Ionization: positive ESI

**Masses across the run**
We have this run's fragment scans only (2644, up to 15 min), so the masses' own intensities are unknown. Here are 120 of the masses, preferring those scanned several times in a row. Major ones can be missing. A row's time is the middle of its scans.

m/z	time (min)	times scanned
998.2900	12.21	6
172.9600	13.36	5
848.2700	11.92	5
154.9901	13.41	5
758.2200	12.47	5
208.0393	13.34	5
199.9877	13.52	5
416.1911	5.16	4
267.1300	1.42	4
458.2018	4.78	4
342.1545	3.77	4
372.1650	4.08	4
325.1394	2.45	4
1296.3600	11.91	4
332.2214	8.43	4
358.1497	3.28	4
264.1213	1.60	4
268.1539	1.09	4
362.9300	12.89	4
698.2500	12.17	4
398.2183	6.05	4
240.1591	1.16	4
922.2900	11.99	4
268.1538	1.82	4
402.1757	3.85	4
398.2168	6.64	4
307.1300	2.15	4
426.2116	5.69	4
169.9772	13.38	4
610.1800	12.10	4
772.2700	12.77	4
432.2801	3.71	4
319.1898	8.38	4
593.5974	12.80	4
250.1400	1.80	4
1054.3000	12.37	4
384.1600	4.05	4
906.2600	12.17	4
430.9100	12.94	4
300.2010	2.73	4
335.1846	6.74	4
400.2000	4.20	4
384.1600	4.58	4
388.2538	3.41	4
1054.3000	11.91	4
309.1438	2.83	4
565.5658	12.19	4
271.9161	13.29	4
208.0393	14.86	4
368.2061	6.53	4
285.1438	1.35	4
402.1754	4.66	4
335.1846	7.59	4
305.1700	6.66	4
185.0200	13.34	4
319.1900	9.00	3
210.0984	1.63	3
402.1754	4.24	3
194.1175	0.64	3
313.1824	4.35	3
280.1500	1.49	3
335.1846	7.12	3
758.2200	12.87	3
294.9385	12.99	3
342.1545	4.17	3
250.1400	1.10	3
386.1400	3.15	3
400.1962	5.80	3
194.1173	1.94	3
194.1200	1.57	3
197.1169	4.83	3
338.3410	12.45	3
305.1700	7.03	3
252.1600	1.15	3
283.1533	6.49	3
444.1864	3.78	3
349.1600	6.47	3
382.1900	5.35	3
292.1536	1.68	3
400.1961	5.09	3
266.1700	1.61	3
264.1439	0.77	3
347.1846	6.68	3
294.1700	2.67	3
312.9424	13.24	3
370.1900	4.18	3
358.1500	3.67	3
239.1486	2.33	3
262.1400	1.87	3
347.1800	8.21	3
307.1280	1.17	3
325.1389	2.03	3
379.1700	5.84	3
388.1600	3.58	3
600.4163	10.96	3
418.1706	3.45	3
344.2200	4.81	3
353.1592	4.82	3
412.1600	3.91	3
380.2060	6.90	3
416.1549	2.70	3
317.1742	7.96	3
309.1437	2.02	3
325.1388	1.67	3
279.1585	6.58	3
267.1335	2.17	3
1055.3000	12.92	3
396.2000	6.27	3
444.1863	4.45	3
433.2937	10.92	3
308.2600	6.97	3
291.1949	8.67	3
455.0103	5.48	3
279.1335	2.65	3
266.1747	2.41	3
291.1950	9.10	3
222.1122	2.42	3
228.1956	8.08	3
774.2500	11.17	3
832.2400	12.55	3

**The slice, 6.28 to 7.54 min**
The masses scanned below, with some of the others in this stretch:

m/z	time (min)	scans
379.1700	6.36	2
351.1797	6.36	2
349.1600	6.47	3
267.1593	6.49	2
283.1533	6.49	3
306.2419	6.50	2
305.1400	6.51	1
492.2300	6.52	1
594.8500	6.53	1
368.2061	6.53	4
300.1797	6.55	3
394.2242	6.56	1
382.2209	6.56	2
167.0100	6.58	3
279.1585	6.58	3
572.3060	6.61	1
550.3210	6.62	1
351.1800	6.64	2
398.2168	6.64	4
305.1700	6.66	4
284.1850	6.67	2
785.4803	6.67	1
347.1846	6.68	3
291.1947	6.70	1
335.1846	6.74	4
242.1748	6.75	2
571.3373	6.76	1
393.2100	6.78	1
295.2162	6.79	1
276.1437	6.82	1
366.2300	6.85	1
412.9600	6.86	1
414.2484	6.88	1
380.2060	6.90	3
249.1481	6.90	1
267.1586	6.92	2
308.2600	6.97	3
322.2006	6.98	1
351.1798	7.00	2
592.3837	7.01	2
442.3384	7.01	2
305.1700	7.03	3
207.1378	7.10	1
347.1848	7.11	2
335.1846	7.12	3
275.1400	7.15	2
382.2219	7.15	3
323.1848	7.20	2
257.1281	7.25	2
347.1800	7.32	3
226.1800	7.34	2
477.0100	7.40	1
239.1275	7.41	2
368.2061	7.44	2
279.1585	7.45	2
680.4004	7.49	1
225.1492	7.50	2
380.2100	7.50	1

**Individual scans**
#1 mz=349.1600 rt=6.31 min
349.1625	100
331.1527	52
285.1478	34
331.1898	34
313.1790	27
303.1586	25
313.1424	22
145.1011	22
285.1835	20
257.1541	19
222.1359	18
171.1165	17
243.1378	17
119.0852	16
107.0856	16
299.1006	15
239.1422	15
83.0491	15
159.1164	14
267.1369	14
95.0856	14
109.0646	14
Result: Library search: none. No formula scored well. By mass alone: 171.1165 C13H15+, 159.1164 C12H15+, 119.0852 C9H11+, 109.0646 C7H9O+, 107.0856 C8H11+, 95.0856 C7H11+, 83.0491 C5H7O+.

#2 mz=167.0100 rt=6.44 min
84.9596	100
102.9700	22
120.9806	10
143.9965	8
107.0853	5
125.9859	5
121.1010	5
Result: Reads as calcium adduct ion (CaC3H8N2O2Na+).

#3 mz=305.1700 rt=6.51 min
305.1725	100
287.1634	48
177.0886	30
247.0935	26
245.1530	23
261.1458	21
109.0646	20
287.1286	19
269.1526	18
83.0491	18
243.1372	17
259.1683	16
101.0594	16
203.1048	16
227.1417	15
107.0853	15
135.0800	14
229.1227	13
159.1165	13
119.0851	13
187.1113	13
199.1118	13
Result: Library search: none. No formula scored well. By mass alone: 135.0800 C9H11O+, 119.0851 C9H11+, 109.0646 C7H9O+, 107.0853 C8H11+, 101.0594 C5H9O2+, 83.0491 C5H7O+.

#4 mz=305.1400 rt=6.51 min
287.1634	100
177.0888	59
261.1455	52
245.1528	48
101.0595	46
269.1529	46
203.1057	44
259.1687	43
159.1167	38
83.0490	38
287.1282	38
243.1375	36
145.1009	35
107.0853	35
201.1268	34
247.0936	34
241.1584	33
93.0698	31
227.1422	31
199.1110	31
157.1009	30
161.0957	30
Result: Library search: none. No formula scored well. Losses from the precursor: H2O to 287.1282. By mass alone: 159.1167 C12H15+, 157.1009 C12H13+, 107.0853 C8H11+, 101.0595 C5H9O2+, 93.0698 C7H9+, 83.0490 C5H7O+.

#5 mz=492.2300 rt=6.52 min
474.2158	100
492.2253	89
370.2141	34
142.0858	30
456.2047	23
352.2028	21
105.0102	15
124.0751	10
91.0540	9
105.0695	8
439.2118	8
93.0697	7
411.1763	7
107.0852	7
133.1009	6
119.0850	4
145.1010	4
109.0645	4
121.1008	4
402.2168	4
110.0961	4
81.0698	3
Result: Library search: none. No formula scored well. By mass alone: 107.0852 C8H11+, 105.0695 C8H9+, 93.0697 C7H9+, 91.0540 C7H7+.

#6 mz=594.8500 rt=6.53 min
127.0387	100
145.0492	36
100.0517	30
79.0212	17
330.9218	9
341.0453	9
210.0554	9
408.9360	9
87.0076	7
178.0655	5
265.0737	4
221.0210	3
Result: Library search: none. No formula scored well. By mass alone: 127.0387 C6H7O3+, 87.0076 C3H3O3+.

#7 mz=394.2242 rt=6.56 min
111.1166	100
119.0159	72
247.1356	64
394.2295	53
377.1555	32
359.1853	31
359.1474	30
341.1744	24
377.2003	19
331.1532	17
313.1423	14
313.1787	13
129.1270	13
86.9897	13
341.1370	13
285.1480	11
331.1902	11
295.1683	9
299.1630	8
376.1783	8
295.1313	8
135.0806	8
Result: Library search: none. No formula scored well. By mass alone: 135.0806 C9H11O+, 129.1270 C8H17O+, 111.1166 C8H15+.

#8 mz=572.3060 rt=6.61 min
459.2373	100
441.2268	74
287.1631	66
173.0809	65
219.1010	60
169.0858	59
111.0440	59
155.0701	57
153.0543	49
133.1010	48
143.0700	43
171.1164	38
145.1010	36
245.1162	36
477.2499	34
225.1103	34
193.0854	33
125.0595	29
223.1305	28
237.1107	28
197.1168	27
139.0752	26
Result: C28H46NO11+; most likely C28H42O11 as [M+NH4]+. No structure assigned.
Fragment ions:
- m/z 111.0440 C6H7O2+
- m/z 125.0595 C7H9O2+
- m/z 139.0752 C8H11O2+
- m/z 143.0700 C7H11O3+
- m/z 153.0543 C8H9O3+
- m/z 155.0701 C8H11O3+
- m/z 169.0858 C9H13O3+
- m/z 171.1164 C13H15+
- m/z 173.0809 C8H13O4+
- m/z 193.0854 C11H13O3+
- m/z 197.1168 C11H17O3+
- m/z 219.1010 C13H15O3+
- m/z 237.1107 C13H17O4+
- m/z 245.1162 C15H17O3+
- m/z 287.1631 C18H23O3+
- m/z 441.2268 C26H33O6+
- m/z 459.2373 C26H35O7+

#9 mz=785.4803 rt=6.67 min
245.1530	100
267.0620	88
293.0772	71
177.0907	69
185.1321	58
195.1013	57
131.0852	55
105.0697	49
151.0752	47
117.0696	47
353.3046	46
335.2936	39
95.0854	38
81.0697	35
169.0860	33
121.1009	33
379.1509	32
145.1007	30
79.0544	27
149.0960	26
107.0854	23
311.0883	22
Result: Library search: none. No formula scored well. By mass alone: 149.0960 C10H13O+, 131.0852 C10H11+, 117.0696 C9H9+, 107.0854 C8H11+, 105.0697 C8H9+, 95.0854 C7H11+, 81.0697 C6H9+, 79.0544 C6H7+.

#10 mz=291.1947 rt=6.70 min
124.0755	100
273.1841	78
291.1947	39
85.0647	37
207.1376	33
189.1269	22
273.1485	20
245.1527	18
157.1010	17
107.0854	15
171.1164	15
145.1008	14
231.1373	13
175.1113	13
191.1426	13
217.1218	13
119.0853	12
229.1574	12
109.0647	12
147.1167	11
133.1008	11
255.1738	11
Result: Ion formula C18H27O3+; adduct and structure open.
Fragment ions:
- m/z 85.0647 C5H9O+
- m/z 107.0854 C8H11+
- m/z 109.0647 C7H9O+
- m/z 119.0853 C9H11+
- m/z 147.1167 C11H15+
- m/z 157.1010 C12H13+
- m/z 171.1164 C13H15+
- m/z 175.1113 C12H15O+
- m/z 189.1269 C13H17O+
- m/z 191.1426 C13H19O+
- m/z 207.1376 C13H19O2+ loss of C5H8O
- m/z 217.1218 C14H17O2+ loss of C4H10O
- m/z 229.1574 C16H21O+ loss of C2H6O2
- m/z 231.1373 C15H19O2+ loss of C3H8O
- m/z 245.1527 C16H21O2+ loss of C2H6O
- m/z 255.1738 C18H23O+ loss of 2 H2O
- m/z 273.1841 C18H25O2+ loss of H2O
- m/z 291.1947 C18H27O3+ (precursor)

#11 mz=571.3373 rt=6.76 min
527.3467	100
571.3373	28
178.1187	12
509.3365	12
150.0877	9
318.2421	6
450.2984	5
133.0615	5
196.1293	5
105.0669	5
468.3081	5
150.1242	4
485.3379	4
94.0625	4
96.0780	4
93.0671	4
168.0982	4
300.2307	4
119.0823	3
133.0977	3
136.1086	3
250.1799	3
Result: C32H47N2O7+; most likely C32H46N2O7 as [M+H]+. No structure assigned.
Fragment ions:
- m/z 133.0615 C4H9N2O3+
- m/z 318.2421 C20H32NO2+
- m/z 450.2984 C29H40NO3+
- m/z 468.3081 C29H42NO4+
- m/z 485.3379 C29H45N2O4+ loss of C3H2O3
- m/z 509.3365 C31H45N2O4+ loss of CH2O3
- m/z 527.3467 C31H47N2O5+ loss of CO2
- m/z 571.3373 C32H47N2O7+ (precursor)

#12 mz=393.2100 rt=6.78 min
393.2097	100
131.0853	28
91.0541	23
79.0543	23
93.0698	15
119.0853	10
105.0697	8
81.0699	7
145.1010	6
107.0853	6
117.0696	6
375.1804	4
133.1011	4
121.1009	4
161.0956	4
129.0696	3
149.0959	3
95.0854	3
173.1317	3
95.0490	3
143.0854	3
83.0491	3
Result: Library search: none. Formula candidates: C18H33O9+ 0.41. By mass alone: 173.1317 C13H17+, 149.0959 C10H13O+, 143.0854 C11H11+, 131.0853 C10H11+, 129.0696 C10H9+, 119.0853 C9H11+, 117.0696 C9H9+, 107.0853 C8H11+, 105.0697 C8H9+, 95.0854 C7H11+, 95.0490 C6H7O+, 93.0698 C7H9+, 91.0541 C7H7+, 83.0491 C5H7O+, 81.0699 C6H9+, 79.0543 C6H7+. Commonly read as 91.0541 (benzyl or tropylium), though other structures fit.

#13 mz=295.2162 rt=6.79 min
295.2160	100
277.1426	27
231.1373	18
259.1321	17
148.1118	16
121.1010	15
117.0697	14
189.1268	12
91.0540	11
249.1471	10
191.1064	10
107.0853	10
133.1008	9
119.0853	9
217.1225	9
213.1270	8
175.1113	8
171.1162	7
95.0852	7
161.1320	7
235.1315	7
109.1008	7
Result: Tentative composition C20H27N2+.

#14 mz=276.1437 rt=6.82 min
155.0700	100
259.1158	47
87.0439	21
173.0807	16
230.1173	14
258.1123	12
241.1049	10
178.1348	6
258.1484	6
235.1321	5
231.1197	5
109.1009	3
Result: Tentative composition C12H22NO6+. This scan alone may not settle the call.
Fragment ions:
- m/z 87.0439 C4H7O2+
- m/z 155.0700 C8H11O3+
- m/z 173.0807 C8H13O4+

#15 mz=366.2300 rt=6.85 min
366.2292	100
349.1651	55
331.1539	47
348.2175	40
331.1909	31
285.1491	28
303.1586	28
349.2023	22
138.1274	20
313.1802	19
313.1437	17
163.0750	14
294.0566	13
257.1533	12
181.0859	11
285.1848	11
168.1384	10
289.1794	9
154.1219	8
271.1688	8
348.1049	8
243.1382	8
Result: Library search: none. No formula scored well. Losses from the precursor: NH3 to 349.2023. By mass alone: 168.1384 C10H18NO+, 138.1274 C9H16N+.

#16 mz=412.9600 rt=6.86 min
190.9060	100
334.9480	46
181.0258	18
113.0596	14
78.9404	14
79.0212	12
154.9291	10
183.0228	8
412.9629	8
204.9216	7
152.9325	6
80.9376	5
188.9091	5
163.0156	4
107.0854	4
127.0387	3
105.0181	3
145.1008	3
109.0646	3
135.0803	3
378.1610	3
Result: Likely inorganic or metal-containing ion.

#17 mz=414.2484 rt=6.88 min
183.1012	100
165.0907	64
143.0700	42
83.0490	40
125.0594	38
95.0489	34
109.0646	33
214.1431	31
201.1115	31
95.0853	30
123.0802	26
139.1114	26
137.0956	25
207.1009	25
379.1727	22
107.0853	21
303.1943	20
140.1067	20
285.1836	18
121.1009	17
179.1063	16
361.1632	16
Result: C21H36NO7+; most likely C21H35NO7 as [M+H]+. No structure assigned.
Fragment ions:
- m/z 83.0490 C5H7O+
- m/z 95.0489 C6H7O+
- m/z 95.0853 C7H11+
- m/z 107.0853 C8H11+
- m/z 109.0646 C7H9O+
- m/z 123.0802 C8H11O+
- m/z 125.0594 C7H9O2+
- m/z 137.0956 C9H13O+
- m/z 139.1114 C9H15O+
- m/z 140.1067 C8H14NO+
- m/z 143.0700 C7H11O3+
- m/z 165.0907 C10H13O2+
- m/z 179.1063 C11H15O2+
- m/z 183.1012 C10H15O3+
- m/z 201.1115 C10H17O4+
- m/z 207.1009 C12H15O3+
- m/z 214.1431 C11H20NO3+
- m/z 285.1836 C19H25O2+
- m/z 303.1943 C19H27O3+

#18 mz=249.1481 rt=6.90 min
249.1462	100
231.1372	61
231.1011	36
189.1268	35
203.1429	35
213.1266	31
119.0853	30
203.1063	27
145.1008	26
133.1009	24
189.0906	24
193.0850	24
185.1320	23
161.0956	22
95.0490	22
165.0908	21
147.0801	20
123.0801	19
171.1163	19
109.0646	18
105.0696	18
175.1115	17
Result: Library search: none. No formula scored well. Losses from the precursor: H2O to 231.1372, 2 H2O to 213.1266, CH2O2 to 203.1429, C2H4O2 to 189.1268. By mass alone: 171.1163 C13H15+, 123.0801 C8H11O+, 119.0853 C9H11+, 109.0646 C7H9O+, 105.0696 C8H9+, 95.0490 C6H7O+.

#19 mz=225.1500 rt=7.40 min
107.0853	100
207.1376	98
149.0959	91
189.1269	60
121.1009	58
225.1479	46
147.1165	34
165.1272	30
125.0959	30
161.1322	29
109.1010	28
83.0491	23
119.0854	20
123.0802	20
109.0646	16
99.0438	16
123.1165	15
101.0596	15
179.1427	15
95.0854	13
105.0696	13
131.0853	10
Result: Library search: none. No formula scored well. By mass alone: 165.1272 C11H17O+, 161.1322 C12H17+, 149.0959 C10H13O+, 147.1165 C11H15+, 125.0959 C8H13O+, 123.1165 C9H15+, 123.0802 C8H11O+, 119.0854 C9H11+, 109.1010 C8H13+, 109.0646 C7H9O+, 107.0853 C8H11+, 105.0696 C8H9+, 101.0596 C5H9O2+, 99.0438 C5H7O2+, 95.0854 C7H11+, 83.0491 C5H7O+.

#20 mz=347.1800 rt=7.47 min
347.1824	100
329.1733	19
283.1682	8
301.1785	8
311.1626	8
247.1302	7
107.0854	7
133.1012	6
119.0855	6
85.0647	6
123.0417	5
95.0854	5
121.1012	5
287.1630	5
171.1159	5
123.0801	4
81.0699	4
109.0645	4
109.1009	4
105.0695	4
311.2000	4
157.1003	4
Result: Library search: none. No formula scored well. By mass alone: 171.1159 C13H15+, 157.1003 C12H13+, 123.0801 C8H11O+, 119.0855 C9H11+, 109.1009 C8H13+, 109.0645 C7H9O+, 107.0854 C8H11+, 105.0695 C8H9+, 95.0854 C7H11+, 85.0647 C5H9O+, 81.0699 C6H9+.

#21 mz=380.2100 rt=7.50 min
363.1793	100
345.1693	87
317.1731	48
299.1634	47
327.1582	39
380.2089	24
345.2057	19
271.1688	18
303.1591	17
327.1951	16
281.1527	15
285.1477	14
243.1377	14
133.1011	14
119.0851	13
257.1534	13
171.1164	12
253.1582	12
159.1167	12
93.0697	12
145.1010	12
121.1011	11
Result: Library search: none. No formula scored well. By mass alone: 171.1164 C13H15+, 159.1167 C12H15+, 119.0851 C9H11+, 93.0697 C7H9+.

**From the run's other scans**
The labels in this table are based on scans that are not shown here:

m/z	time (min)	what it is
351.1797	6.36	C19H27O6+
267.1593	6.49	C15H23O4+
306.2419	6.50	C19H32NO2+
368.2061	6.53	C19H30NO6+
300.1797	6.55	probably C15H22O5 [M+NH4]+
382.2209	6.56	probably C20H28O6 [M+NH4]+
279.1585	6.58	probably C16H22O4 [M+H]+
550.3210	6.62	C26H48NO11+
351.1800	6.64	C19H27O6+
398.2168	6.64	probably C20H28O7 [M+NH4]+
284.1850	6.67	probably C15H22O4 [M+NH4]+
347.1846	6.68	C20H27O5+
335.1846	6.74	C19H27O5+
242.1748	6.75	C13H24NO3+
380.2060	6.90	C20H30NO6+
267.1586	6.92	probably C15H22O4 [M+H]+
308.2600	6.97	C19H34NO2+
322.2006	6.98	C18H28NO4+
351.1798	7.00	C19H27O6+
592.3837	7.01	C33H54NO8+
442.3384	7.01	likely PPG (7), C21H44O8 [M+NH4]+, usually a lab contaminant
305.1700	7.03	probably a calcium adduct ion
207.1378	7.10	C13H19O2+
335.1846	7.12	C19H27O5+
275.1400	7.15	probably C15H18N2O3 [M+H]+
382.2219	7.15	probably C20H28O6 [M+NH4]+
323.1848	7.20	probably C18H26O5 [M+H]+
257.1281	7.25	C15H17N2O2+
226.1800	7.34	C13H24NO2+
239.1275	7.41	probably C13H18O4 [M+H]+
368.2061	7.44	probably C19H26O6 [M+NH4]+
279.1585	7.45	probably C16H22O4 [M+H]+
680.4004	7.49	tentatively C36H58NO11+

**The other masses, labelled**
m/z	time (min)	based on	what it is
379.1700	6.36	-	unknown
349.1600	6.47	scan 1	unknown
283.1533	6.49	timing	probably [M+H]+ of the molecule that gives 300.1797 (C15H22O5)
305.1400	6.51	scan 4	unknown
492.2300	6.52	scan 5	unknown
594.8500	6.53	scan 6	unknown
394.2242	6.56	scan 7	unknown
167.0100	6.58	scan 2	probably a calcium adduct ion
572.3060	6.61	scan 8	probably C28H42O11 [M+NH4]+
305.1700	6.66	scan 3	unknown
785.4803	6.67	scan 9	unknown
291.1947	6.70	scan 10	C18H27O3+
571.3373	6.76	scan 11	probably C32H46N2O7 [M+H]+
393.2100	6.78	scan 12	unknown
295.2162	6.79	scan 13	tentatively C20H27N2+
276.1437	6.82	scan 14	tentatively C12H22NO6+
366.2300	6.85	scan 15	unknown
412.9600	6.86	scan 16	probably an inorganic or metal-containing ion
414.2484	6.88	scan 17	probably C21H35NO7 [M+H]+
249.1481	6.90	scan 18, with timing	probably [M+H-H2O]+ of the molecule that gives 267.1586 (C15H22O4)
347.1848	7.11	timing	probably [M+H-H2O]+ of the molecule that gives 382.2219 (C20H28O6)
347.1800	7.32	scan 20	unknown
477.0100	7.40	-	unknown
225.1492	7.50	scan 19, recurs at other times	unknown (perhaps background, or a peak's tail)
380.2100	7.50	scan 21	unknown

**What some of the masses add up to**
- At 6.55 min, 2 masses probably come from one molecule, C15H22O5: 300.1797 [M+NH4]+ and 283.1533 [M+H]+.
- At 6.92 min, 2 masses probably come from one molecule, C15H22O4: 267.1586 [M+H]+ and 249.1481 [M+H-H2O]+.
- At 7.15 min, 2 masses probably come from one molecule, C20H28O6: 382.2219 [M+NH4]+ and 347.1848 [M+H-H2O]+.